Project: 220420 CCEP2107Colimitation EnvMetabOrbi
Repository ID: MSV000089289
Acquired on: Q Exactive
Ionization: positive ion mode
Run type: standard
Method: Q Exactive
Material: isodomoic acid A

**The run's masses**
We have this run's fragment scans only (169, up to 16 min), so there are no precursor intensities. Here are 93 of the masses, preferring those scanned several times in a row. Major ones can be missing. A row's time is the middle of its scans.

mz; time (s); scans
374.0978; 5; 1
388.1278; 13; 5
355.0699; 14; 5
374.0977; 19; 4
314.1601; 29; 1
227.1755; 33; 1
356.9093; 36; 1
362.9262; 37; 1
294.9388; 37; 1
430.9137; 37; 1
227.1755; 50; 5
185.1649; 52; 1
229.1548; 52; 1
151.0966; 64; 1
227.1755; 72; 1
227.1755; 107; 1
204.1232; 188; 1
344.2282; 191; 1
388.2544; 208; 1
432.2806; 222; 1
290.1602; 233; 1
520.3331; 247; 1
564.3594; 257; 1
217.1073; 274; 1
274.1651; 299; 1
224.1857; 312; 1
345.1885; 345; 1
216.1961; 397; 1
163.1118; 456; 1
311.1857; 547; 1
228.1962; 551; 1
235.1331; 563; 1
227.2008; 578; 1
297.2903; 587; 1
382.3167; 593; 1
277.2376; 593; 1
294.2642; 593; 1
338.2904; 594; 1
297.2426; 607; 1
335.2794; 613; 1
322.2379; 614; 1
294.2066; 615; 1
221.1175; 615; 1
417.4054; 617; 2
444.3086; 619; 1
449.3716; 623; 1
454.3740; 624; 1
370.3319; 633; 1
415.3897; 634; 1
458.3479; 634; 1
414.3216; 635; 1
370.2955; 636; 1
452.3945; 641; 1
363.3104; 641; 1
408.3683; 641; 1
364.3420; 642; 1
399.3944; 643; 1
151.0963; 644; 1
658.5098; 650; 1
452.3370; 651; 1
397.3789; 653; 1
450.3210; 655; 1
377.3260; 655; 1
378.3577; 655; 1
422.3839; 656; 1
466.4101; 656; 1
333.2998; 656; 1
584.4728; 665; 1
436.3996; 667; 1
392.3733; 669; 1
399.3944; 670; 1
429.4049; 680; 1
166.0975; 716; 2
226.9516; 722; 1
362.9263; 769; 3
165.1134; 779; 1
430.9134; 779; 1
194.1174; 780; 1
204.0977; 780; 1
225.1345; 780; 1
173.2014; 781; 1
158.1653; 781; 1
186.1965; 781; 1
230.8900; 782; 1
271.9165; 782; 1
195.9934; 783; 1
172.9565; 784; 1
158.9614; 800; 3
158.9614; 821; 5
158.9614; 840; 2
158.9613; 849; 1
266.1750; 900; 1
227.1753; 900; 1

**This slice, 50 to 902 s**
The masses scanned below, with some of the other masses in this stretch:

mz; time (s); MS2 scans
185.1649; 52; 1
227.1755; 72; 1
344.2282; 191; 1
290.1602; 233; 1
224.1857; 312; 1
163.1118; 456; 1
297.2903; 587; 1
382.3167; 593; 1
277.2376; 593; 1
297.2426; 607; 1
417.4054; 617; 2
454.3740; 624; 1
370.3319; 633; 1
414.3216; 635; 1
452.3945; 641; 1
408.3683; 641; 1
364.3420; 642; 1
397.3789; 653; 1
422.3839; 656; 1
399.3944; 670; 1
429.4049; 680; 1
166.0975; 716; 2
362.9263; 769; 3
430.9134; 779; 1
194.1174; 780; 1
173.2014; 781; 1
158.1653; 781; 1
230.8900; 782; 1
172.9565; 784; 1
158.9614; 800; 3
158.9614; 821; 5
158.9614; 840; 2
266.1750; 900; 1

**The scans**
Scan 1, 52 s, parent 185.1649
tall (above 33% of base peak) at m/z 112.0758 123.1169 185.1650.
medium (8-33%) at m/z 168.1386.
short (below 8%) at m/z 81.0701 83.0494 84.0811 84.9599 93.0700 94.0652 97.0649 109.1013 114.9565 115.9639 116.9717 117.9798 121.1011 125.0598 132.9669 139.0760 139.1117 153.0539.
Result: Composition C10H21N2O+; not identified further. Possibly formed in the source.
Peaks:
- 81.0701: C6H9+
- 83.0494: C5H7O+
- 84.0811: C5H10N+
- 93.0700: C7H9+
- 94.0652: C6H8N+
- 97.0649: C6H9O+
- 109.1013: C8H13+
- 112.0758: C6H10NO+
- 121.1011: C9H13+
- 123.1169: C9H15+
- 139.1117: C9H15O+
- 168.1386: C10H18NO+
- 185.1650: precursor

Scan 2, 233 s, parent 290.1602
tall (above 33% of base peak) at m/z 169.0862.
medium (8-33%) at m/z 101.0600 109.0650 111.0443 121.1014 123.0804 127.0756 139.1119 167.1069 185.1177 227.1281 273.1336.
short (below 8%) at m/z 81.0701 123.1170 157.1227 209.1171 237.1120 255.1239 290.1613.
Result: Composition C13H24NO6+; not identified further.
Peaks:
- 101.0600: C5H9O2+
- 109.0650: C7H9O+
- 111.0443: C6H7O2+
- 121.1014: C9H13+
- 123.0804: C8H11O+
- 123.1170: C9H15+
- 127.0756: C7H11O2+
- 139.1119: C9H15O+
- 157.1227: C9H17O2+
- 167.1069: C10H15O2+
- 169.0862: C9H13O3+
- 185.1177: C10H17O3+
- 227.1281: C12H19O4+
- 255.1239: C13H19O5+
- 273.1336: C13H21O6+
- 290.1613: precursor

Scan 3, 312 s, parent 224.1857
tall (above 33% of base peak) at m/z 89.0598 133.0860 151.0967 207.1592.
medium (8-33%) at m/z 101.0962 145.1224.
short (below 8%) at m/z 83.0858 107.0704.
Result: [M+NH4]+ of C10H22O4: Triethylene glycol monobutyl ether, CCCCOCCOCCOCCO. Class: Organooxygen compounds.
Peaks:
- 83.0858: C6H11+
- 89.0598: C4H9O2+ (piece *CCOCCO)
- 101.0962: C6H13O+ (piece *CCOCCCC)
- 145.1224: C8H17O2+ (piece *CCOCCOCCCC)
- 151.0967: C6H15O4+ (piece *OCCOCCOCCO)
- 207.1592: C10H23O4+
Candidates for C10H22O4 [M+NH4]+, with the chance of each:
- Triethylene glycol monobutyl ether, CCCCOCCOCCOCCO 96%
- not listed 4%

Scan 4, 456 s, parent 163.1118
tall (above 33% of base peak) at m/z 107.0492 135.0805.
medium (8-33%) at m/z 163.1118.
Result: C11H15O+; most likely C11H14O as [M+H]+. No structure assigned.
Peaks:
- 107.0492: C7H7O+
- 135.0805: C9H11O+
- 163.1118: precursor

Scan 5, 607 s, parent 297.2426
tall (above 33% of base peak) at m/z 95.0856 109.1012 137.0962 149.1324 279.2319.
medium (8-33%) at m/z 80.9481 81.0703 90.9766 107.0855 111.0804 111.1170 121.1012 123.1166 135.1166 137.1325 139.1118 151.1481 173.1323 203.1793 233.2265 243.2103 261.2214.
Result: C18H33O3+; most likely C18H32O3 as [M+H]+. No structure assigned.
Peaks:
- 81.0703: C6H9+
- 95.0856: C7H11+
- 107.0855: C8H11+
- 109.1012: C8H13+
- 111.0804: C7H11O+
- 111.1170: C8H15+
- 121.1012: C9H13+
- 123.1166: C9H15+
- 135.1166: C10H15+
- 137.0962: C9H13O+
- 137.1325: C10H17+
- 139.1118: C9H15O+
- 149.1324: C11H17+
- 151.1481: C11H19+
- 203.1793: C15H23+
- 233.2265: C17H29+
- 243.2103: C18H27+
- 261.2214: C18H29O+
- 279.2319: C18H31O2+

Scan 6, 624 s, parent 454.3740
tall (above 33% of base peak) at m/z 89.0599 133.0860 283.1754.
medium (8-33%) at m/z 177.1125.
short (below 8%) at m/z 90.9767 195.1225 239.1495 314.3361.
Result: C23H52NO7+; most likely C23H48O7 as [M+NH4]+. No structure assigned. Class: Organooxygen compounds.
Peaks:
- 89.0599: C4H9O2+
- 133.0860: C6H13O3+
- 177.1125: C8H17O4+
- 195.1225: C8H19O5+
- 239.1495: C10H23O6+
- 283.1754: C12H27O7+
Candidates for C23H48O7 [M+NH4]+, with the chance of each:
- CCCCCCCCCCCOCCOCCOCCOCCOCCOCCO 13%
- CCCCCCCCCC(C)OCCOCCOCCOCCOCCOCCO (in silico) 11%
- CCCCCCC(CCCC)OCCOCCOCCOCCOCCOCCO 3%
- CCCCCCCCC(CC)OCCOCCOCCOCCOCCOCCO (in silico) 3%
- not listed 70%

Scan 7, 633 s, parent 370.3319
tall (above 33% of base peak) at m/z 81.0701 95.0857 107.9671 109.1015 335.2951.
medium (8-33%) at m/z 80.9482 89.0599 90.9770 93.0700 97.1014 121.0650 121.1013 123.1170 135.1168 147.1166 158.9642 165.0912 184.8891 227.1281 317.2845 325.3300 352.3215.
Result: Composition C22H44NO3+; not identified further.
Peaks:
- 81.0701: C6H9+
- 93.0700: C7H9+
- 95.0857: C7H11+
- 97.1014: C7H13+
- 109.1015: C8H13+
- 121.0650: C8H9O+
- 121.1013: C9H13+
- 123.1170: C9H15+
- 135.1168: C10H15+
- 147.1166: C11H15+
- 165.0912: C10H13O2+
- 317.2845: C22H37O+
- 335.2951: C22H39O2+
- 352.3215: C22H42NO2+

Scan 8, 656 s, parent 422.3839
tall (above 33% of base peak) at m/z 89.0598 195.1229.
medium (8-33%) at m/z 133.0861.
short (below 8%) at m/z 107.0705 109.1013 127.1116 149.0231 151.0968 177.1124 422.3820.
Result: C23H52NO5+; most likely C23H48O5 as [M+NH4]+. No structure assigned.
Peaks:
- 107.0705: C4H11O3+
- 127.1116: C8H15O+
- 151.0968: C6H15O4+
- 195.1229: C8H19O5+
- 422.3820: precursor
Candidates for C23H48O5 [M+NH4]+, with the chance of each:
- 2-[2-[2-(2-pentadecoxyethoxy)ethoxy]ethoxy]ethanol, CCCCCCCCCCCCCCCOCCOCCOCCOCCO 48%
- not listed 52%

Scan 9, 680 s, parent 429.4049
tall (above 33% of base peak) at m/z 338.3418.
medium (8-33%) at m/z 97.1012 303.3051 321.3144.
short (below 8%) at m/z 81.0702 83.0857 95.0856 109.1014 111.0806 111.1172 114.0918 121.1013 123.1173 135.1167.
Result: Composition C25H53N2O3+; not identified further.
Peaks:
- 81.0702: C6H9+
- 83.0857: C6H11+
- 95.0856: C7H11+
- 97.1012: C7H13+
- 109.1014: C8H13+
- 111.1172: C8H15+
- 121.1013: C9H13+
- 303.3051: C22H39+
- 338.3418: C22H44NO+

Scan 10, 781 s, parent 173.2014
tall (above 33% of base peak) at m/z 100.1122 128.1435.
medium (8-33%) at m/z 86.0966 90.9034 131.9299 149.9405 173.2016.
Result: C10H25N2+; most likely C10H24N2 as [M+H]+. No structure assigned. Class: Organonitrogen compounds.
Peaks:
- 86.0966: C5H12N+
- 100.1122: C6H14N+
- 128.1435: C8H18N+
- 173.2016: precursor

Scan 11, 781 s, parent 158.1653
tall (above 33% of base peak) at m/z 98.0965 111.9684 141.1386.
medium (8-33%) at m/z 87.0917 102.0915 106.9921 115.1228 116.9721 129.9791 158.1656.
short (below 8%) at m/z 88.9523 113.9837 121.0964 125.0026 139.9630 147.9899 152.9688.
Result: C8H20N3+; most likely C8H19N3 as [M+H]+. No structure assigned.
Peaks:
- 87.0917: C4H11N2+
- 98.0965: C6H12N+
- 115.1228: C6H15N2+
- 141.1386: C8H17N2+
- 158.1656: precursor

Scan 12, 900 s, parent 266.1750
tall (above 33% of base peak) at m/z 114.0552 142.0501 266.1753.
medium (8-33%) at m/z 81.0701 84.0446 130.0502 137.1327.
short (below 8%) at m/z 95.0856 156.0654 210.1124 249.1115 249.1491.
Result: Composition C15H24NO3+; not identified further.
Peaks:
- 81.0701: C6H9+
- 84.0446: C4H6NO+
- 95.0856: C7H11+
- 114.0552: C5H8NO2+
- 130.0502: C5H8NO3+
- 137.1327: C10H17+
- 142.0501: C6H8NO3+
- 156.0654: C7H10NO3+
- 266.1753: precursor

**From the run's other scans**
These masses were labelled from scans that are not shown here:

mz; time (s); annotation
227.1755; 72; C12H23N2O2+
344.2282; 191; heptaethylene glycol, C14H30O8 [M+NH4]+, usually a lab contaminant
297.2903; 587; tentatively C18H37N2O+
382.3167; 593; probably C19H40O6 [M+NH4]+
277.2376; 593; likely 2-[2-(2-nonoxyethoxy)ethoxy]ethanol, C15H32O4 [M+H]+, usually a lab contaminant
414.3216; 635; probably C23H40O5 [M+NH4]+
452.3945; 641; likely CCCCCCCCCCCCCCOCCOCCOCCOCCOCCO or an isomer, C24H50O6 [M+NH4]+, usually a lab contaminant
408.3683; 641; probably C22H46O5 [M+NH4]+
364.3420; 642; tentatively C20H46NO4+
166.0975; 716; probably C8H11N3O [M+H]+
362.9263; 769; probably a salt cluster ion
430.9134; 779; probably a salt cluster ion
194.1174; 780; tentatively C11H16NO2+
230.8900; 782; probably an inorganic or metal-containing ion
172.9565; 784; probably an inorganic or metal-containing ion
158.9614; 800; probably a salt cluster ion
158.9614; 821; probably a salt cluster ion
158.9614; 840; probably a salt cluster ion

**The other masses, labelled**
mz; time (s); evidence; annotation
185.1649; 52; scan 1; C10H21N2O+
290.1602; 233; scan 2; C13H24NO6+
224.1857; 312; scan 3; Triethylene glycol monobutyl ether, C10H22O4 [M+NH4]+, usually a lab contaminant
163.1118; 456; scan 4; probably C11H14O [M+H]+
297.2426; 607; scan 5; probably C18H32O3 [M+H]+
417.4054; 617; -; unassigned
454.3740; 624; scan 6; probably C23H48O7 [M+NH4]+
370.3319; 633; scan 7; C22H44NO3+
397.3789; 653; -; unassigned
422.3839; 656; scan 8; probably C23H48O5 [M+NH4]+
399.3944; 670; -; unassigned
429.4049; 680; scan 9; C25H53N2O3+
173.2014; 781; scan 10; probably C10H24N2 [M+H]+
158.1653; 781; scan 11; probably C8H19N3 [M+H]+
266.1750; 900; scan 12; C15H24NO3+